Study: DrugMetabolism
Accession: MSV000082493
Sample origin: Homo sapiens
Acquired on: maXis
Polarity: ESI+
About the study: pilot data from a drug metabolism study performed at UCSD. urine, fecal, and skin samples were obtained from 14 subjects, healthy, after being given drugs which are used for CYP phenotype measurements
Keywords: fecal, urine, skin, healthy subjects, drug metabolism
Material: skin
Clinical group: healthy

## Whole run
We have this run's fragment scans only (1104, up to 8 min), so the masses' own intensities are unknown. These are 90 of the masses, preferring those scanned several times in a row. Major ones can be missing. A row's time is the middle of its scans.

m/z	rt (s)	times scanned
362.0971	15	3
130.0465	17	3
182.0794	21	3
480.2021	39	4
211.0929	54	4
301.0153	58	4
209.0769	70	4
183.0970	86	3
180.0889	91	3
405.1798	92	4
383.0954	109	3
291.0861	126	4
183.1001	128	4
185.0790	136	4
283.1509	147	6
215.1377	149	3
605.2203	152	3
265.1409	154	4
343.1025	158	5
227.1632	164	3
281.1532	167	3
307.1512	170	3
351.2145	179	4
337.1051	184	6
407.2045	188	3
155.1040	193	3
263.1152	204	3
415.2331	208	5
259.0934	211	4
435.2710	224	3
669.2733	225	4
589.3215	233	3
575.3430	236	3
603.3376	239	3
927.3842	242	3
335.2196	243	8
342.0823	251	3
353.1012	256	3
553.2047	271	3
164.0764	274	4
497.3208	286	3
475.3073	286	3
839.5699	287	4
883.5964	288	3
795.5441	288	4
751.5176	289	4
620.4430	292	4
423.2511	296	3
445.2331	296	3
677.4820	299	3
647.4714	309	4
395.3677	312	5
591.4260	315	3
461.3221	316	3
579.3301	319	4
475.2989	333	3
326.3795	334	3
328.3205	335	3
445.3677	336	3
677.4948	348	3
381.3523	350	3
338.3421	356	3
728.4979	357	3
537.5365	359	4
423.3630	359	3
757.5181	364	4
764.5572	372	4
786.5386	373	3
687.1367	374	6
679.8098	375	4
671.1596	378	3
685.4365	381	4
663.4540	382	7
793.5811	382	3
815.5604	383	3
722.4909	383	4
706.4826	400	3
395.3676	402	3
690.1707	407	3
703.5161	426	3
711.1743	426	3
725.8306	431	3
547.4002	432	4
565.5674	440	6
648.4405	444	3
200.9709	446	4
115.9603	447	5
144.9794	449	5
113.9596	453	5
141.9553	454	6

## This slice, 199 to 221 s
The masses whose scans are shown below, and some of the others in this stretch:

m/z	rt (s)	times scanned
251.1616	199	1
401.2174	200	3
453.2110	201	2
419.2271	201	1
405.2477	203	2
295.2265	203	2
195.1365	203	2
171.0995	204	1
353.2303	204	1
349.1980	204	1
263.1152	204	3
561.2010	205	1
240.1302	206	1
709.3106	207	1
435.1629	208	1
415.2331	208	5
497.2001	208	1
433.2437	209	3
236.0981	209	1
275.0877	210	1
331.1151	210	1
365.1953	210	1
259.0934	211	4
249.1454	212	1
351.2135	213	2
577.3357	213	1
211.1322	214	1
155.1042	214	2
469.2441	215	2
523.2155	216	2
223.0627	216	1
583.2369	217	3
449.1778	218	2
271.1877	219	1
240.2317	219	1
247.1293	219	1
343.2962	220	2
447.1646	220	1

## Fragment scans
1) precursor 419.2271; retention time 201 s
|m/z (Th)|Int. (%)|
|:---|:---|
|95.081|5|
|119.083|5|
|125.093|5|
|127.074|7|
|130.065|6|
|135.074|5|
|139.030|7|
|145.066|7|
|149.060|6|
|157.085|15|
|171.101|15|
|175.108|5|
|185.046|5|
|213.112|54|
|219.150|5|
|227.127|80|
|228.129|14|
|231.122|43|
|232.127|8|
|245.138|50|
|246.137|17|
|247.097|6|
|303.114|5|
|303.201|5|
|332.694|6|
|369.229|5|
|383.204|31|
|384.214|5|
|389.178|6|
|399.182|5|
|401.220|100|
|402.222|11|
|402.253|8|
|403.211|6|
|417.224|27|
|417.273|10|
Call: Losses from the precursor: 2 H2O to 383.204. The ion is C20H35O9+. Estimated probability 1.00. Class: Glycerolipids.

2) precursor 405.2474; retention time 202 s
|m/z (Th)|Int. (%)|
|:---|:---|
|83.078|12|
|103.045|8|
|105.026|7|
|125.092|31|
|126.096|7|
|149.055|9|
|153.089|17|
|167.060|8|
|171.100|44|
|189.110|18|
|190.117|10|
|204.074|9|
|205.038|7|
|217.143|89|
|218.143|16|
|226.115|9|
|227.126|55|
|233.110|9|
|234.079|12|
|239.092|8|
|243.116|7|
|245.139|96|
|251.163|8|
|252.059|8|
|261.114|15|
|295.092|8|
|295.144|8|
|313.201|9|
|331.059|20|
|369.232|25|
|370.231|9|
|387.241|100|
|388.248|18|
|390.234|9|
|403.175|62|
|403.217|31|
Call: The ion is C20H37O8+. A better scan would help confirm this. Estimated probability 0.97.

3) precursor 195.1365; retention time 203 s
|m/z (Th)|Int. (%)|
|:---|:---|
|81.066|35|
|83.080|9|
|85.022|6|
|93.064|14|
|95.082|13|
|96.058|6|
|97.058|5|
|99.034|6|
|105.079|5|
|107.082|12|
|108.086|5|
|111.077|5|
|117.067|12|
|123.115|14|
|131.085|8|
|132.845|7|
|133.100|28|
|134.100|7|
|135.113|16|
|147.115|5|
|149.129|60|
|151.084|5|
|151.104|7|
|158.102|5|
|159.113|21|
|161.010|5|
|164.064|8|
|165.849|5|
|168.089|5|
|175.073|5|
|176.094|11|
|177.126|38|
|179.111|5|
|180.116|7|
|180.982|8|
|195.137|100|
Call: Losses from the precursor: H2O to 177.126, CH2O2 to 149.129. The ion is C12H19O2+.

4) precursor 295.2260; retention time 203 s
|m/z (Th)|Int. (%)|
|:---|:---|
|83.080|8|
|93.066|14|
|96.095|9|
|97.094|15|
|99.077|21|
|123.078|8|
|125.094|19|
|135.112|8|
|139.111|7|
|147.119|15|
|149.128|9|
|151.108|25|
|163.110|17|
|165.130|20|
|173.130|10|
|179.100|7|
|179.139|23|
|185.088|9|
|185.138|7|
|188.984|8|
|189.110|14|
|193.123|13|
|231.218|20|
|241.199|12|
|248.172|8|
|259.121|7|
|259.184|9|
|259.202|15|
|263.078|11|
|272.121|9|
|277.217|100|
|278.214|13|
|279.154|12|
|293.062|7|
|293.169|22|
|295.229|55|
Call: Losses from the precursor: 2 H2O to 259.202. Ranked ion formulas (unconfirmed): C18H31O3+ 0.76. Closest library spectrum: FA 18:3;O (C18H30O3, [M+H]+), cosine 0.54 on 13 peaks; too weak to name it.

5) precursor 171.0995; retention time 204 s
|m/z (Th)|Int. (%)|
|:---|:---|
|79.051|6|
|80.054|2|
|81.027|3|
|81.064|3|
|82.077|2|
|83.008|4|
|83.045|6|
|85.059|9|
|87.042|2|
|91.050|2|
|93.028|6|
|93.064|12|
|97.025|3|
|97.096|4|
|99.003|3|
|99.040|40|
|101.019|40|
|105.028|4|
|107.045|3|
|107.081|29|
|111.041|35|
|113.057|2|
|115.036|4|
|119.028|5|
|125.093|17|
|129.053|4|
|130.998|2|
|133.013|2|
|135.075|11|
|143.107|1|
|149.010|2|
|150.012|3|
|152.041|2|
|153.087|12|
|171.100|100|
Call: Losses from the precursor: CH2O2 to 125.093. The ion is C9H15O3+. A better scan would help confirm this. Much of the strong signal is not assigned to this ion.

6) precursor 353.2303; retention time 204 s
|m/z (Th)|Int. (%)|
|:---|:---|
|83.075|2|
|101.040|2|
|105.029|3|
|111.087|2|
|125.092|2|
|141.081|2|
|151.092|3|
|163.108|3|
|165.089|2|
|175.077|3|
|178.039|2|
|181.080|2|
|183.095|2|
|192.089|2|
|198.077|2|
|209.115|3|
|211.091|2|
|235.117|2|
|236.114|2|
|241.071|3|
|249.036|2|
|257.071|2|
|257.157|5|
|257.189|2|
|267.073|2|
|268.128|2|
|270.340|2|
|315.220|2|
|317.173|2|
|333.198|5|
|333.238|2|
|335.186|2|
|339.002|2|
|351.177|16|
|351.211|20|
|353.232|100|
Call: Best ion formula, uncertain: C20H33O5+. Another ion of the same compound would help confirm this.

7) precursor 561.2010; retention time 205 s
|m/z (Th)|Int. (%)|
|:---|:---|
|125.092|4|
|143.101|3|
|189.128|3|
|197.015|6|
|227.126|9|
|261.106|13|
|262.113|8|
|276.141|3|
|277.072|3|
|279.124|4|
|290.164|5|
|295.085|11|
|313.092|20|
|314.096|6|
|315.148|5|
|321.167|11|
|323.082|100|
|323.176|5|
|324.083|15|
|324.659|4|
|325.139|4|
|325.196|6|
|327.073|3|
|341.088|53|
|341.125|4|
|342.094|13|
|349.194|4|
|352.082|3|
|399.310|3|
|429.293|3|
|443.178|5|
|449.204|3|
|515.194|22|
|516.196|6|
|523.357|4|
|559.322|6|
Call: Losses from the precursor: CH2O2 to 515.194. Best ion formula, uncertain: C29H29F4N2O5+. A better scan would help confirm this. Estimated probability 0.71.

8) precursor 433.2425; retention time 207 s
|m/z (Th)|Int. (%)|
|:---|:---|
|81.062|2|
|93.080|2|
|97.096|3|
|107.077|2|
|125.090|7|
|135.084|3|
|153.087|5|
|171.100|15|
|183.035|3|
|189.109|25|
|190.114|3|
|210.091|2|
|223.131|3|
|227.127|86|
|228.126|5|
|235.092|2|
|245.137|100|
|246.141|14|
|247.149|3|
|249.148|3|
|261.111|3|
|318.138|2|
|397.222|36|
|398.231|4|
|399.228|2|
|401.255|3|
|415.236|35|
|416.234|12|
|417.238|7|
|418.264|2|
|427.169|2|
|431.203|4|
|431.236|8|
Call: Losses from the precursor: 2 H2O to 397.222. Best ion formula, uncertain: C21H37O9+.

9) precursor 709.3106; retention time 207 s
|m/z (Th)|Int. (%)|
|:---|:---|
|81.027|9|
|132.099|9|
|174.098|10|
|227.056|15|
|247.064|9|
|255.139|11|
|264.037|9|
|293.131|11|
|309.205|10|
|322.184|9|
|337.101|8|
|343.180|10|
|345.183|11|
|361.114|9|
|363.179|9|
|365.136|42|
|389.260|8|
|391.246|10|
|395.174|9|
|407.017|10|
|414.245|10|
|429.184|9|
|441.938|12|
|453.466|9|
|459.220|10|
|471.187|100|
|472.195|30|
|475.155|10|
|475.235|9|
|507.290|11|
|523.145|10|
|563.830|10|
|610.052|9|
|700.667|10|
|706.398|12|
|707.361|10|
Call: No formula scored well. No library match.

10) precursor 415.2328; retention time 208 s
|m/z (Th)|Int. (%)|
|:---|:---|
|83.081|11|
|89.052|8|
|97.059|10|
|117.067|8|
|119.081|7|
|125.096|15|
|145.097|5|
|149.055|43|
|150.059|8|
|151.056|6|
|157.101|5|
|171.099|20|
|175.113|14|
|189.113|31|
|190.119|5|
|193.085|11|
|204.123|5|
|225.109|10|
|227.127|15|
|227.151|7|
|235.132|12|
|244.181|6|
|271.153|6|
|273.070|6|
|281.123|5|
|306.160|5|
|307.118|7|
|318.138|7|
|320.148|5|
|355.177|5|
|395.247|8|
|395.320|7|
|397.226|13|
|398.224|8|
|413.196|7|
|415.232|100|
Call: The ion is C21H35O8+. A better scan would help confirm this.

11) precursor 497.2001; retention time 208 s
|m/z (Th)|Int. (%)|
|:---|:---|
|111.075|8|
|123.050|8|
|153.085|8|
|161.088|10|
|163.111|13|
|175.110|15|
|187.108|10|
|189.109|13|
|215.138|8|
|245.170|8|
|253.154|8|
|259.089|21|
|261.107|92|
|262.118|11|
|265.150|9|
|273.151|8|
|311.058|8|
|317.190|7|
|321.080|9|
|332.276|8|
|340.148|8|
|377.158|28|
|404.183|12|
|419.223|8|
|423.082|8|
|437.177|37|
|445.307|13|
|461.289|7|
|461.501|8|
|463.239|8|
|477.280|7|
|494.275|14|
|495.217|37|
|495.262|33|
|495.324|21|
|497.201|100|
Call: Losses from the precursor: C2H4O2 to 437.177. Best ion formula, uncertain: C22H34NaO11+. A better scan would help confirm this. Estimated probability 0.73.

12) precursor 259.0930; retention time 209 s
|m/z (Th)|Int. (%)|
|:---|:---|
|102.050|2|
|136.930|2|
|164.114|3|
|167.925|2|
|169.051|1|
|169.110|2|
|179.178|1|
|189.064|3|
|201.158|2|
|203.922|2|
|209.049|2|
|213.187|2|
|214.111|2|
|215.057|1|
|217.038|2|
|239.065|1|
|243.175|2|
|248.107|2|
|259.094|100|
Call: Best ion formula, uncertain: C13H16NaO4+. A better scan would help confirm this.

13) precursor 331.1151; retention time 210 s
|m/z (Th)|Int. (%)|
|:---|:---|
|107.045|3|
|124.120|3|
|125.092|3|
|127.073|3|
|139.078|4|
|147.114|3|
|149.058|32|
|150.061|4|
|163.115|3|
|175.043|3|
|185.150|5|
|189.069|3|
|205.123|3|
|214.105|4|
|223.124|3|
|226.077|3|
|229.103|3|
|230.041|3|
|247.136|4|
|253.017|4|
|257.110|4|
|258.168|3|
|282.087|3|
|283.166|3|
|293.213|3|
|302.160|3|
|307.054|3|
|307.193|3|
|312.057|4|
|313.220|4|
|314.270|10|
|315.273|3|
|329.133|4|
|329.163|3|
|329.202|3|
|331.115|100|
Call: The ion is C18H19O6+. A better scan would help confirm this.

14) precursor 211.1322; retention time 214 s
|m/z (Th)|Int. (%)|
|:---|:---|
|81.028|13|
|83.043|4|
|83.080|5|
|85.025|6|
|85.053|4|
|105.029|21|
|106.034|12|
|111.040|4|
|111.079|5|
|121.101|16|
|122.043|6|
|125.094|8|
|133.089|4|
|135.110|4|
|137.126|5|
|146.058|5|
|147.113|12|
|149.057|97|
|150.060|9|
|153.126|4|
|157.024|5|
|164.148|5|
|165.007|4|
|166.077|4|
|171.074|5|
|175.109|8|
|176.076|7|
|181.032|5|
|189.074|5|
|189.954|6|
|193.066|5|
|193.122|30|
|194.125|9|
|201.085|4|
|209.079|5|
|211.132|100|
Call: Losses from the precursor: H2O to 193.122. The ion is C12H19O3+. A better scan would help confirm this.

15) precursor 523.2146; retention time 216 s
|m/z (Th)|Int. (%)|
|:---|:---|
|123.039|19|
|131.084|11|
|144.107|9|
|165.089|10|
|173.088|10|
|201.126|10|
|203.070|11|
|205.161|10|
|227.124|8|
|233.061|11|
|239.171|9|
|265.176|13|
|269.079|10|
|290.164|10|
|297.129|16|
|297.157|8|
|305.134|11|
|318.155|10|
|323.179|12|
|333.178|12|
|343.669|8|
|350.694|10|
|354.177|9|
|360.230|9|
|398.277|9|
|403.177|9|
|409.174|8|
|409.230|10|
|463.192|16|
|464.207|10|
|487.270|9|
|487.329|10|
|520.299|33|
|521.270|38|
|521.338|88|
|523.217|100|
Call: Losses from the precursor: C2H4O2 to 463.192. Best ion formula, uncertain: C24H36NaO11+. A better scan would help confirm this.

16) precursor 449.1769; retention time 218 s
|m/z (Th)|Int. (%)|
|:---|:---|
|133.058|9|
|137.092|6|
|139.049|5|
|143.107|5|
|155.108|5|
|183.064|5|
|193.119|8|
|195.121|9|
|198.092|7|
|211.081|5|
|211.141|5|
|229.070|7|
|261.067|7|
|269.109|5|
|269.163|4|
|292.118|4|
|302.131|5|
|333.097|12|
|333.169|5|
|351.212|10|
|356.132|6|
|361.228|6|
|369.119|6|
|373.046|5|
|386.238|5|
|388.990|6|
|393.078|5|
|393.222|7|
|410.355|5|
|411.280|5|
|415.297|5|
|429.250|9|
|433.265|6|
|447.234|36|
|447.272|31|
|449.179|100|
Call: Losses from the precursor: C6H12O6 to 269.109. Small ions: 143.107 C8H15O2+. No formula scored well. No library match.

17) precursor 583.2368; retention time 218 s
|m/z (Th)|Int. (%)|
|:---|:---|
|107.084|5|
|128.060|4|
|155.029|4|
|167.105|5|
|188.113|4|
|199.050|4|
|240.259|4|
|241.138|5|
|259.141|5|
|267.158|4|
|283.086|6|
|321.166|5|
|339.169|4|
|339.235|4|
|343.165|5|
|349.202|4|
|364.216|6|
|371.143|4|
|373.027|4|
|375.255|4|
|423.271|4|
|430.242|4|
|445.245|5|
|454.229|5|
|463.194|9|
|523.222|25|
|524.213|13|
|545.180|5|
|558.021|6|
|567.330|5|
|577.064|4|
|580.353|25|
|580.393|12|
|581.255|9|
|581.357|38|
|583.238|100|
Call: Best ion formula, uncertain: C26H40NaO13+. A better scan would help confirm this.

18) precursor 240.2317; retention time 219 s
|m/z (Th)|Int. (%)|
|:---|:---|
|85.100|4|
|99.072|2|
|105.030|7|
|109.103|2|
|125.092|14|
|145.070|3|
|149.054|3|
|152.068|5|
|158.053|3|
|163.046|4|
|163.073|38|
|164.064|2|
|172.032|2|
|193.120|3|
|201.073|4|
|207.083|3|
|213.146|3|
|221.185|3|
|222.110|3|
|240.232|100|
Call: The ion is C15H30NO+. May be an in-source fragment.

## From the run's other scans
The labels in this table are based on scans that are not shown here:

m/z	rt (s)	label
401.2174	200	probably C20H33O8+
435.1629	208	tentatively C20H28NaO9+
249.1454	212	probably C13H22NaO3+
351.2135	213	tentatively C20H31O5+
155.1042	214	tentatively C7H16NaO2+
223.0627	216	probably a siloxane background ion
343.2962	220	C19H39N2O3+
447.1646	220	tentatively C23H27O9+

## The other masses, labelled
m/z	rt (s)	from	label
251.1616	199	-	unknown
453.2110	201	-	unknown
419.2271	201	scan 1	C20H35O9+
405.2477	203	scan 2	probably C20H37O8+
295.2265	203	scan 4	unknown
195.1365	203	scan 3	probably C12H19O2+
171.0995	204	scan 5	probably C9H15O3+ (the spectrum may be mixed)
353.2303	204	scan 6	tentatively C20H33O5+
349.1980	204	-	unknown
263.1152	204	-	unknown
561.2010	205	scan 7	tentatively C29H29F4N2O5+
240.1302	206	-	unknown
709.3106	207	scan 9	unknown
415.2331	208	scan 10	probably C21H35O8+
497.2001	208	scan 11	tentatively C22H34NaO11+
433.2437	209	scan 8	tentatively C21H37O9+
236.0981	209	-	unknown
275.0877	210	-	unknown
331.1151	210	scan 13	probably C18H19O6+
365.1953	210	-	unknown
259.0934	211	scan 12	tentatively C13H16NaO4+
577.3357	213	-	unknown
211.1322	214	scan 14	probably C12H19O3+
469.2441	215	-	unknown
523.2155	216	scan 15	tentatively C24H36NaO11+
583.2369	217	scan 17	tentatively C26H40NaO13+
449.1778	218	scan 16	unknown
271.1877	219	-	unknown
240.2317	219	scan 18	probably C15H30NO+
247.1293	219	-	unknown